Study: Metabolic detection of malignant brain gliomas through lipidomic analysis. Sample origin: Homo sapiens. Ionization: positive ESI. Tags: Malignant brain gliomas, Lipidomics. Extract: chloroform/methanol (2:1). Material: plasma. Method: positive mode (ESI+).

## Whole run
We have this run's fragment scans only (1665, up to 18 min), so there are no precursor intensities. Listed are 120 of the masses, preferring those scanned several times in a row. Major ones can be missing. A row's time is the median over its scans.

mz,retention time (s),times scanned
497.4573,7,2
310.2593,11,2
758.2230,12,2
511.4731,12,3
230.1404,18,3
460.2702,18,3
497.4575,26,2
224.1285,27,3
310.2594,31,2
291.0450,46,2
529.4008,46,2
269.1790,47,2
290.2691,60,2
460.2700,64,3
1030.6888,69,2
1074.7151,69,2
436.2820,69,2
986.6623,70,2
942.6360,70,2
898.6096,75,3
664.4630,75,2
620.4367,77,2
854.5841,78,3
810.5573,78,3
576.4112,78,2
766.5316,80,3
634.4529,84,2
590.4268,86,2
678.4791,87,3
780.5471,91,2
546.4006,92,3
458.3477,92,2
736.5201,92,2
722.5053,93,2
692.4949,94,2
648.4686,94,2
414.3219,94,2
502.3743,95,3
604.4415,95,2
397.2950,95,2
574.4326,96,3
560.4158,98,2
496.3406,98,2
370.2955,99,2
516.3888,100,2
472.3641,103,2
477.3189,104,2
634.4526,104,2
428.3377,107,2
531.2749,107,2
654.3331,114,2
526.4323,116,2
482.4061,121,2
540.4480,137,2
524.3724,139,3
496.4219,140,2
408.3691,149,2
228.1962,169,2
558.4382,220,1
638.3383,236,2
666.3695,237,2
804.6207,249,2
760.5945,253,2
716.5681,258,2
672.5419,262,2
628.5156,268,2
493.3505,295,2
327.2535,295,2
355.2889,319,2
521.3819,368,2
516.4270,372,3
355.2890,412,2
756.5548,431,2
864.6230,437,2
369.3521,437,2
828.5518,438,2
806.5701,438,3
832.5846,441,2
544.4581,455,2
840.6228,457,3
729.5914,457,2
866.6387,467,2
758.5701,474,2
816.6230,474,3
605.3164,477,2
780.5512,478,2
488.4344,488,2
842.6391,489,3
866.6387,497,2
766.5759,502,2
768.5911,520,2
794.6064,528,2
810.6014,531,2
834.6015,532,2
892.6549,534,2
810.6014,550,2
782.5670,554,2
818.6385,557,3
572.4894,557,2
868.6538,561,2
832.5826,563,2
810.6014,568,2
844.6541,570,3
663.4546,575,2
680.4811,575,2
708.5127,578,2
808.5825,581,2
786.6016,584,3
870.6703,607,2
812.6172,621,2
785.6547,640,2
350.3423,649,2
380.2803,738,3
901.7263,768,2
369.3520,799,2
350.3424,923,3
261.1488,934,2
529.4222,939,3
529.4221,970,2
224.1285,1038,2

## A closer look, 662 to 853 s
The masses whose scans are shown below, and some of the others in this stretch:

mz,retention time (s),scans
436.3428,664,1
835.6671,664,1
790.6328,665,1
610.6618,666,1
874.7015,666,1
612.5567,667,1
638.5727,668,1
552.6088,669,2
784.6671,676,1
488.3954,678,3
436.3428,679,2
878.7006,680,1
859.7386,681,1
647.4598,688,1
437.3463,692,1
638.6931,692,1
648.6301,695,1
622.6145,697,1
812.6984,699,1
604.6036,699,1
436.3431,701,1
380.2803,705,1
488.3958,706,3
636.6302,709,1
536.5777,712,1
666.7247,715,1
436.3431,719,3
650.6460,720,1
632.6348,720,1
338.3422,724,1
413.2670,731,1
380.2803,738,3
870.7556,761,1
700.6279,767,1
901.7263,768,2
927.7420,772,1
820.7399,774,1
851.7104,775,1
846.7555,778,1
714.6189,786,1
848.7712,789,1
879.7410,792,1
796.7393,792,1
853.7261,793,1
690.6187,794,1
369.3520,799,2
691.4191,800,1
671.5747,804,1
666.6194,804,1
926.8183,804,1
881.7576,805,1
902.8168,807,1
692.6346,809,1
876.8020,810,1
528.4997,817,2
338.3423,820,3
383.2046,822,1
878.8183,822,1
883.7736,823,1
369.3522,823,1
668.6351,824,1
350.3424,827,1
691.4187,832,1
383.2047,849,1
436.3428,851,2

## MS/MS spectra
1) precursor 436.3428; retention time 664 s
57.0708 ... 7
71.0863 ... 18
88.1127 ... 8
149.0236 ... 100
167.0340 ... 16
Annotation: Ion C26H46NO4+, likely [M+NH4]+ of C26H42O4; structure open. (p = 0.93). Class: Benzene and substituted derivatives.
Ranked candidates for C26H42O4 [M+NH4]+: Dinonyl phthalate, CCCCCCCCCOC(=O)c1ccccc1C(=O)OCCCCCCCCC (0.11); Octyl decyl phthalate, CCCCCCCCCCOC(=O)c1ccccc1C(=O)OCCCCCCCC (0.05); 1-O-heptyl 2-O-undecyl benzene-1,2-dicarboxylate, CCCCCCCCCCCOC(=O)c1ccccc1C(=O)OCCCCCCC (0.04); bis(2-ethylheptyl) benzene-1,2-dicarboxylate, CCCCCC(CC)COC(=O)c1ccccc1C(=O)OCC(CC)CCCCC (0.03); not listed (0.77)
Peak assignments: 167.0340 C8H7O4+; 149.0236 C8H5O3+; 71.0863 C5H11+; 57.0708 C4H9+

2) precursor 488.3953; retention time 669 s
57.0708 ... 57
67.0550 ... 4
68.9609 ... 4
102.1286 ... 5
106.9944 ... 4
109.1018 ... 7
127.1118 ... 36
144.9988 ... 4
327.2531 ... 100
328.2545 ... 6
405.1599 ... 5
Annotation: Ion formula probably C27H54NO6+.
Peak assignments: 327.2531 C19H35O4+; 127.1118 C8H15O+; 109.1018 C8H13+; 67.0550 C5H7+; 57.0708 C4H9+

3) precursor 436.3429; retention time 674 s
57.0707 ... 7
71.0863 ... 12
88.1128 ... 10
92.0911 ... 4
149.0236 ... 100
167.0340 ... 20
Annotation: Ion C26H46NO4+, likely [M+NH4]+ of C26H42O4; structure open. (p = 0.92). Class: Benzene and substituted derivatives.
Ranked candidates for C26H42O4 [M+NH4]+: Dinonyl phthalate, CCCCCCCCCOC(=O)c1ccccc1C(=O)OCCCCCCCCC (0.11); Octyl decyl phthalate, CCCCCCCCCCOC(=O)c1ccccc1C(=O)OCCCCCCCC (0.05); 1-O-heptyl 2-O-undecyl benzene-1,2-dicarboxylate, CCCCCCCCCCCOC(=O)c1ccccc1C(=O)OCCCCCCC (0.04); bis(2-ethylheptyl) benzene-1,2-dicarboxylate, CCCCCC(CC)COC(=O)c1ccccc1C(=O)OCC(CC)CCCCC (0.03); not listed (0.77)
Peak assignments: 167.0340 C8H7O4+; 149.0236 C8H5O3+; 71.0863 C5H11+; 57.0707 C4H9+

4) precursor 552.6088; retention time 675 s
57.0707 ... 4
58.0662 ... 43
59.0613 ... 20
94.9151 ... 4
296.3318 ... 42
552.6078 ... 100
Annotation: Ion formula probably C37H78NO+. (p = 0.79).
Peak assignments: 552.6078 precursor; 296.3318 C20H42N+; 58.0662 C3H8N+; 57.0707 C4H9+

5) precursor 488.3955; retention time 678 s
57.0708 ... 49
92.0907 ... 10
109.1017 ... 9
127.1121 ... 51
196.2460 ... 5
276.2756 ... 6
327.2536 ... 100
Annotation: Ion formula probably C27H54NO6+.
Peak assignments: 327.2536 C19H35O4+; 127.1121 C8H15O+; 109.1017 C8H13+; 57.0708 C4H9+

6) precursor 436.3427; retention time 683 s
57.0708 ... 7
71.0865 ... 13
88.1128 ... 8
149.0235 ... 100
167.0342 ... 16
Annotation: Ion C26H46NO4+, likely [M+NH4]+ of C26H42O4; structure open. (p = 0.92).
Ranked candidates for C26H42O4 [M+NH4]+: Dinonyl phthalate, CCCCCCCCCOC(=O)c1ccccc1C(=O)OCCCCCCCCC (0.11); Octyl decyl phthalate, CCCCCCCCCCOC(=O)c1ccccc1C(=O)OCCCCCCCC (0.05); 1-O-heptyl 2-O-undecyl benzene-1,2-dicarboxylate, CCCCCCCCCCCOC(=O)c1ccccc1C(=O)OCCCCCCC (0.04); bis(2-ethylheptyl) benzene-1,2-dicarboxylate, CCCCCC(CC)COC(=O)c1ccccc1C(=O)OCC(CC)CCCCC (0.03); not listed (0.77)
Peak assignments: 167.0342 C8H7O4+; 149.0235 C8H5O3+; 71.0865 C5H11+; 57.0708 C4H9+

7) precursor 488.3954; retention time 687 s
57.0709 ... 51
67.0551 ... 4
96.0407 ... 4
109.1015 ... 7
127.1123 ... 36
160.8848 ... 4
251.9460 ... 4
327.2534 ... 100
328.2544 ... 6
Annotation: Ion formula probably C27H54NO6+.
Peak assignments: 327.2534 C19H35O4+; 127.1123 C8H15O+; 109.1015 C8H13+; 57.0709 C4H9+

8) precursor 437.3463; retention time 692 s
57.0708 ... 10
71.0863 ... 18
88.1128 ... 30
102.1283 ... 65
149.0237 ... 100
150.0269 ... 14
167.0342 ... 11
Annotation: Composition C26H46NO4+; not identified further. What was isolated is the M+1 isotope of that ion. (p = 0.97)

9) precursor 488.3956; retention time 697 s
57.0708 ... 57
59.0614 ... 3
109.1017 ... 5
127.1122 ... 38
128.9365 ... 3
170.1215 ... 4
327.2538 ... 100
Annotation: Ion formula probably C27H54NO6+.
Peak assignments: 327.2538 C19H35O4+; 127.1122 C8H15O+; 109.1017 C8H13+; 57.0708 C4H9+

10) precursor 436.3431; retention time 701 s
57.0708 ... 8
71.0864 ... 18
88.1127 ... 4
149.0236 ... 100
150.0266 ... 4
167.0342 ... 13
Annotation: Ion C26H46NO4+, likely [M+NH4]+ of C26H42O4; structure open. (p = 0.92). Class: Benzene and substituted derivatives.
Ranked candidates for C26H42O4 [M+NH4]+: Dinonyl phthalate, CCCCCCCCCOC(=O)c1ccccc1C(=O)OCCCCCCCCC (0.11); Octyl decyl phthalate, CCCCCCCCCCOC(=O)c1ccccc1C(=O)OCCCCCCCC (0.05); 1-O-heptyl 2-O-undecyl benzene-1,2-dicarboxylate, CCCCCCCCCCCOC(=O)c1ccccc1C(=O)OCCCCCCC (0.04); bis(2-ethylheptyl) benzene-1,2-dicarboxylate, CCCCCC(CC)COC(=O)c1ccccc1C(=O)OCC(CC)CCCCC (0.03); not listed (0.77)
Peak assignments: 167.0342 C8H7O4+; 149.0236 C8H5O3+; 71.0864 C5H11+; 57.0708 C4H9+

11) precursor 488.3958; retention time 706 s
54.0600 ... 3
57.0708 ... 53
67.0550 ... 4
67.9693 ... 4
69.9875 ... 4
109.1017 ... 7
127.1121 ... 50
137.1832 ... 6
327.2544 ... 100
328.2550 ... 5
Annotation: Ion formula probably C27H54NO6+.
Peak assignments: 327.2544 C19H35O4+; 127.1121 C8H15O+; 109.1017 C8H13+; 67.0550 C5H7+; 57.0708 C4H9+

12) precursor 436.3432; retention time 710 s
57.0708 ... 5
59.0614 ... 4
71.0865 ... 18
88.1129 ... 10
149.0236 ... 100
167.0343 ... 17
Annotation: Ion C26H46NO4+, likely [M+NH4]+ of C26H42O4; structure open. (p = 0.92).
Ranked candidates for C26H42O4 [M+NH4]+: Dinonyl phthalate, CCCCCCCCCOC(=O)c1ccccc1C(=O)OCCCCCCCCC (0.11); Octyl decyl phthalate, CCCCCCCCCCOC(=O)c1ccccc1C(=O)OCCCCCCCC (0.05); 1-O-heptyl 2-O-undecyl benzene-1,2-dicarboxylate, CCCCCCCCCCCOC(=O)c1ccccc1C(=O)OCCCCCCC (0.04); bis(2-ethylheptyl) benzene-1,2-dicarboxylate, CCCCCC(CC)COC(=O)c1ccccc1C(=O)OCC(CC)CCCCC (0.03); not listed (0.77)
Peak assignments: 167.0343 C8H7O4+; 149.0236 C8H5O3+; 71.0865 C5H11+; 57.0708 C4H9+

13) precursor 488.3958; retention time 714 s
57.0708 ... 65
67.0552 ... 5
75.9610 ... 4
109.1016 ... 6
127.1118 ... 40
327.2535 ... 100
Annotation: Ion formula probably C27H54NO6+.
Peak assignments: 327.2535 C19H35O4+; 127.1118 C8H15O+; 109.1016 C8H13+; 67.0552 C5H7+; 57.0708 C4H9+

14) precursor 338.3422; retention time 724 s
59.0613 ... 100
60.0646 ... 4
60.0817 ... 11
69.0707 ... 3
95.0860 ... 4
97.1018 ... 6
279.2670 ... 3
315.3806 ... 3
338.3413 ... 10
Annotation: Ion formula probably C22H44NO+. The call may need more than this one scan. Some main peaks are unassigned, so the spectrum may be mixed.

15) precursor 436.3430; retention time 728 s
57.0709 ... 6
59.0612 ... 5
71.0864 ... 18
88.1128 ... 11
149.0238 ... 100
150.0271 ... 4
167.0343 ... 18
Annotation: Ion C26H46NO4+, likely [M+NH4]+ of C26H42O4; structure open. (p = 0.92).
Ranked candidates for C26H42O4 [M+NH4]+: Dinonyl phthalate, CCCCCCCCCOC(=O)c1ccccc1C(=O)OCCCCCCCCC (0.11); Octyl decyl phthalate, CCCCCCCCCCOC(=O)c1ccccc1C(=O)OCCCCCCCC (0.05); 1-O-heptyl 2-O-undecyl benzene-1,2-dicarboxylate, CCCCCCCCCCCOC(=O)c1ccccc1C(=O)OCCCCCCC (0.04); bis(2-ethylheptyl) benzene-1,2-dicarboxylate, CCCCCC(CC)COC(=O)c1ccccc1C(=O)OCC(CC)CCCCC (0.03); not listed (0.77)
Peak assignments: 167.0343 C8H7O4+; 149.0238 C8H5O3+; 71.0864 C5H11+; 57.0709 C4H9+

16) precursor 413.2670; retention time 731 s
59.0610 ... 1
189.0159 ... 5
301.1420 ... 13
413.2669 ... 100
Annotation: Ion C24H38NaO4+, likely [M+Na]+ of C24H38O4; structure open. (p = 0.77).
Peak assignments: 413.2669 precursor; 301.1420 C16H22NaO4+; 189.0159 C8H6NaO4+

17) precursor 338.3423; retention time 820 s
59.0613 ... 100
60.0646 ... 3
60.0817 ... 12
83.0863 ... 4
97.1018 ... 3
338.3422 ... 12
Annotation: Composition C22H44NO+; not identified further. A better scan would help confirm this. Some main peaks are unassigned, so the spectrum may be mixed.

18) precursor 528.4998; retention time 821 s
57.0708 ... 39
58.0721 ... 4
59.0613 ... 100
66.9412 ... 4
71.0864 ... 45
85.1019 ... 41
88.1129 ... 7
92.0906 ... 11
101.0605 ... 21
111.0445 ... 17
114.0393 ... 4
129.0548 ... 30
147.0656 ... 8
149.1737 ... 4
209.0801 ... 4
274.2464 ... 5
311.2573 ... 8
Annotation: Ion C32H66NO4+, likely [M+NH4]+ of C32H62O4; structure open. (p = 0.91). Class: Fatty Acyls.
Ranked candidates for C32H62O4 [M+NH4]+: bis(11-methyldodecyl) hexanedioate, CC(C)CCCCCCCCCCOC(=O)CCCCC(=O)OCCCCCCCCCCC(C)C (0.16); ditridecyl hexanedioate, CCCCCCCCCCCCCOC(=O)CCCCC(=O)OCCCCCCCCCCCCC (0.12); not listed (0.72)
Peak assignments: 147.0656 C6H11O4+; 129.0548 C6H9O3+; 111.0445 C6H7O2+; 101.0605 C5H9O2+; 85.1019 C6H13+; 71.0864 C5H11+; 57.0708 C4H9+

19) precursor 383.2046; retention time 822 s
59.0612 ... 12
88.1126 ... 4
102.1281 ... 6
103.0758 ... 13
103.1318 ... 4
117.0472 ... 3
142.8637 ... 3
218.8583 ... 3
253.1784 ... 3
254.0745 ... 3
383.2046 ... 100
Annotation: Ion formula probably C18H32NaO7+. A better scan would help confirm this.

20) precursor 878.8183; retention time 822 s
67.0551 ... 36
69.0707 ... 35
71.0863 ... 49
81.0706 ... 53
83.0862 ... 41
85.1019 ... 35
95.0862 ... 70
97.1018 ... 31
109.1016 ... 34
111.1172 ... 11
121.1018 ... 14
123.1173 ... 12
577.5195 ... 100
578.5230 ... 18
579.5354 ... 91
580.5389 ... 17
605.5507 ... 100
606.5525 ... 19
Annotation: Level 3: TG 52:1 | C55H104O6 | [M+NH4]+.
Peak assignments: 605.5507 C39H73O4+; 579.5354 C37H71O4+; 577.5195 C37H69O4+; 123.1173 C9H15+; 121.1018 C9H13+; 111.1172 C8H15+; 109.1016 C8H13+; 97.1018 C7H13+; 95.0862 C7H11+; 85.1019 C6H13+; 83.0862 C6H11+; 81.0706 C6H9+; 71.0863 C5H11+; 69.0707 C5H9+; 67.0551 C5H7+

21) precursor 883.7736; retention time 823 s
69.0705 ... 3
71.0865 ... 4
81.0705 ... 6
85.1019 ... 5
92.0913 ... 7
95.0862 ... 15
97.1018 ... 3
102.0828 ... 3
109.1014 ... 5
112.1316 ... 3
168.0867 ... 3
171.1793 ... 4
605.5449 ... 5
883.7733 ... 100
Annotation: Appears at about the same time as scan 20, and together they fit one molecule, C55H104O6, as [M+NH4]+ there and [M+Na]+ here. So this ion is probably C55H104NaO6+.
Peak assignments: 883.7733 precursor; 109.1014 C8H13+; 97.1018 C7H13+; 95.0862 C7H11+; 85.1019 C6H13+; 81.0705 C6H9+; 71.0865 C5H11+; 69.0705 C5H9+

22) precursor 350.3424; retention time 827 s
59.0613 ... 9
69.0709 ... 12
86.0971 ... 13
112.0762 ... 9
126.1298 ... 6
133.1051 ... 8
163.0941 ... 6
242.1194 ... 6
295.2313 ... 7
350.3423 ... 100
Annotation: Ion C23H44NO+, likely [M+H]+ of C23H43NO; structure open.

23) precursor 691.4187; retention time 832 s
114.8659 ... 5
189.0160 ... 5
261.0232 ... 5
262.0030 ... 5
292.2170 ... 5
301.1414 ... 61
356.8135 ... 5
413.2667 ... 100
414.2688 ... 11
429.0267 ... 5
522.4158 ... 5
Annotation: Ion C40H60NaO8+, likely [M+Na]+ of C40H60O8; structure open. (p = 0.76).
Ranked candidates for C40H60O8 [M+Na]+: CCC(C)C(=O)c1c(O)c(CC=C(C)C)c(O)c(C(CCCCC(C)C)c2c(O)c(CC=C(C)C)c(O)c(C(O)C(C)CC)c2O)c1O (in silico) (0.14); not listed (0.86)
Peak assignments: 413.2667 C24H38NaO4+; 301.1414 C16H22NaO4+; 189.0160 C8H6NaO4+

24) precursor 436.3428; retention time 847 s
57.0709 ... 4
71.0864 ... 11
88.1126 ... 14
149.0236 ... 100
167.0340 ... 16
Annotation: Ion C26H46NO4+, likely [M+NH4]+ of C26H42O4; structure open. (p = 0.92).
Ranked candidates for C26H42O4 [M+NH4]+: Dinonyl phthalate, CCCCCCCCCOC(=O)c1ccccc1C(=O)OCCCCCCCCC (0.11); Octyl decyl phthalate, CCCCCCCCCCOC(=O)c1ccccc1C(=O)OCCCCCCCC (0.05); 1-O-heptyl 2-O-undecyl benzene-1,2-dicarboxylate, CCCCCCCCCCCOC(=O)c1ccccc1C(=O)OCCCCCCC (0.04); bis(2-ethylheptyl) benzene-1,2-dicarboxylate, CCCCCC(CC)COC(=O)c1ccccc1C(=O)OCC(CC)CCCCC (0.03); not listed (0.77)
Peak assignments: 167.0340 C8H7O4+; 149.0236 C8H5O3+; 71.0864 C5H11+; 57.0709 C4H9+

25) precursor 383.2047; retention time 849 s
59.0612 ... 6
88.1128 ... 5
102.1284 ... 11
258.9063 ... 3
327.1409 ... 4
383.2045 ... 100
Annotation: Ion formula probably C18H32NaO7+. A better scan would help confirm this.

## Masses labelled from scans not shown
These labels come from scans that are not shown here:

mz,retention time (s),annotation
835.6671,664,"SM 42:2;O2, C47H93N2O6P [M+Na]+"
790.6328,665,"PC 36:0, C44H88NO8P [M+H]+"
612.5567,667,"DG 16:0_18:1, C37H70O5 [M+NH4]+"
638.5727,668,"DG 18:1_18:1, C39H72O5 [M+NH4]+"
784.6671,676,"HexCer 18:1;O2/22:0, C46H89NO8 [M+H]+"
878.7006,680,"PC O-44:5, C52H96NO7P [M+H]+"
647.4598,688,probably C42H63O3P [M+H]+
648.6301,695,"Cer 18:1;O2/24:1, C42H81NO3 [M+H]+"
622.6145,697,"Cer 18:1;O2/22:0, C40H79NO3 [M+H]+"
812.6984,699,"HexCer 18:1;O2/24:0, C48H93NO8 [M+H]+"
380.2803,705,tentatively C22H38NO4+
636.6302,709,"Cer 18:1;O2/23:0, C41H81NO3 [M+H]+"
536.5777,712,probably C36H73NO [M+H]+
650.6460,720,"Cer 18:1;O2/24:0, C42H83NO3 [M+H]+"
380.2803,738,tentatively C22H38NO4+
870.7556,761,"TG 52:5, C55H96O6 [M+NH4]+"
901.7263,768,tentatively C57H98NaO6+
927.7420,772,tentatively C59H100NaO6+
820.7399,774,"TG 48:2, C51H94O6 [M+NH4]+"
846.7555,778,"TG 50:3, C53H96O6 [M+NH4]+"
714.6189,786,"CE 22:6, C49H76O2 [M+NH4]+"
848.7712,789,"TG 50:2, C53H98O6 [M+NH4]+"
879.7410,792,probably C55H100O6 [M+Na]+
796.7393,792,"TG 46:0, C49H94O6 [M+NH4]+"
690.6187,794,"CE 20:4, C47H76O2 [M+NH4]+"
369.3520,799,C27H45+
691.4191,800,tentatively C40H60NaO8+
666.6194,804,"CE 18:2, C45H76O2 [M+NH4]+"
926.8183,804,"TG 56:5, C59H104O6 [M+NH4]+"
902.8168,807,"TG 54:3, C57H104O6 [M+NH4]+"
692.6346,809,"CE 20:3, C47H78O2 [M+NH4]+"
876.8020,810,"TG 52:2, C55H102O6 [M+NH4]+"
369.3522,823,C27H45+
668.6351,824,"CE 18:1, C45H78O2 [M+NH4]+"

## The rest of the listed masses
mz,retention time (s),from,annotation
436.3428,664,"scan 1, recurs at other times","probably C26H42O4 [M+NH4]+ (perhaps background, or a peak's tail)"
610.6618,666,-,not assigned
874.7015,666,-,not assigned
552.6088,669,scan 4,tentatively C37H78NO+
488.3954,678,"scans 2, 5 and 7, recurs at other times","tentatively C27H54NO6+ (perhaps background, or a peak's tail)"
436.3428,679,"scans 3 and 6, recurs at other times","probably C26H42O4 [M+NH4]+ (perhaps background, or a peak's tail)"
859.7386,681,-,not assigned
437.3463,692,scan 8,perhaps an isotope peak of C26H46NO4+
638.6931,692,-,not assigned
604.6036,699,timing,probably [M+H-H2O]+ of the molecule that gives 622.6145 (Cer 18:1;O2/22:0)
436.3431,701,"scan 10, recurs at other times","probably C26H42O4 [M+NH4]+ (perhaps background, or a peak's tail)"
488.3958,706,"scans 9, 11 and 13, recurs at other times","tentatively C27H54NO6+ (perhaps background, or a peak's tail)"
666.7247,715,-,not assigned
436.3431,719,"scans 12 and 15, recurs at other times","probably C26H42O4 [M+NH4]+ (perhaps background, or a peak's tail)"
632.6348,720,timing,probably [M+H-H2O]+ of the molecule that gives 650.6460 (Cer 18:1;O2/24:0)
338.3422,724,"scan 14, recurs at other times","tentatively C22H44NO+ (the spectrum may be mixed) (perhaps background, or a peak's tail)"
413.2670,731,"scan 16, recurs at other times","probably C24H38O4 [M+Na]+ (perhaps background, or a peak's tail)"
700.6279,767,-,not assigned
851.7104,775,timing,probably [M+Na]+ of the molecule that gives 846.7555 (TG 50:3)
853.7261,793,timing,probably [M+Na]+ of the molecule that gives 848.7712 (TG 50:2)
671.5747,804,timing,probably [M+Na]+ of the molecule that gives 666.6194 (CE 18:2)
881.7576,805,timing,probably [M+Na]+ of the molecule that gives 876.8020 (TG 52:2)
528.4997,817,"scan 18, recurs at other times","probably C32H62O4 [M+NH4]+ (perhaps background, or a peak's tail)"
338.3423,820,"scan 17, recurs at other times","probably C22H44NO+ (the spectrum may be mixed) (perhaps background, or a peak's tail)"
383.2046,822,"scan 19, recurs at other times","tentatively C18H32NaO7+ (perhaps background, or a peak's tail)"
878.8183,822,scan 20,"TG 52:1, C55H104O6 [M+NH4]+"
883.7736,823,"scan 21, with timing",probably [M+Na]+ of the molecule that gives 878.8183 (TG 52:1)
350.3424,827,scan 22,probably C23H43NO [M+H]+
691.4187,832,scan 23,probably C40H60O8 [M+Na]+
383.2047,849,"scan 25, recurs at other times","tentatively C18H32NaO7+ (perhaps background, or a peak's tail)"
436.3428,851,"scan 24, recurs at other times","probably C26H42O4 [M+NH4]+ (perhaps background, or a peak's tail)"

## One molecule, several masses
- At 697 s, 2 masses probably come from one molecule, Cer 18:1;O2/22:0 (C40H79NO3): 622.6145 [M+H]+ and 604.6036 [M+H-H2O]+.
- At 720 s, 2 masses probably come from one molecule, Cer 18:1;O2/24:0 (C42H83NO3): 650.6460 [M+H]+ and 632.6348 [M+H-H2O]+.
- At 778 s, 2 masses probably come from one molecule, TG 50:3 (C53H96O6): 846.7555 [M+NH4]+ and 851.7104 [M+Na]+.
- At 789 s, 2 masses probably come from one molecule, TG 50:2 (C53H98O6): 848.7712 [M+NH4]+ and 853.7261 [M+Na]+.
- At 804 s, 2 masses probably come from one molecule, CE 18:2 (C45H76O2): 666.6194 [M+NH4]+ and 671.5747 [M+Na]+.
- At 810 s, 2 masses probably come from one molecule, TG 52:2 (C55H102O6): 876.8020 [M+NH4]+ and 881.7576 [M+Na]+.
- At 822 s, 2 masses probably come from one molecule, TG 52:1 (C55H104O6): 878.8183 [M+NH4]+ and 883.7736 [M+Na]+.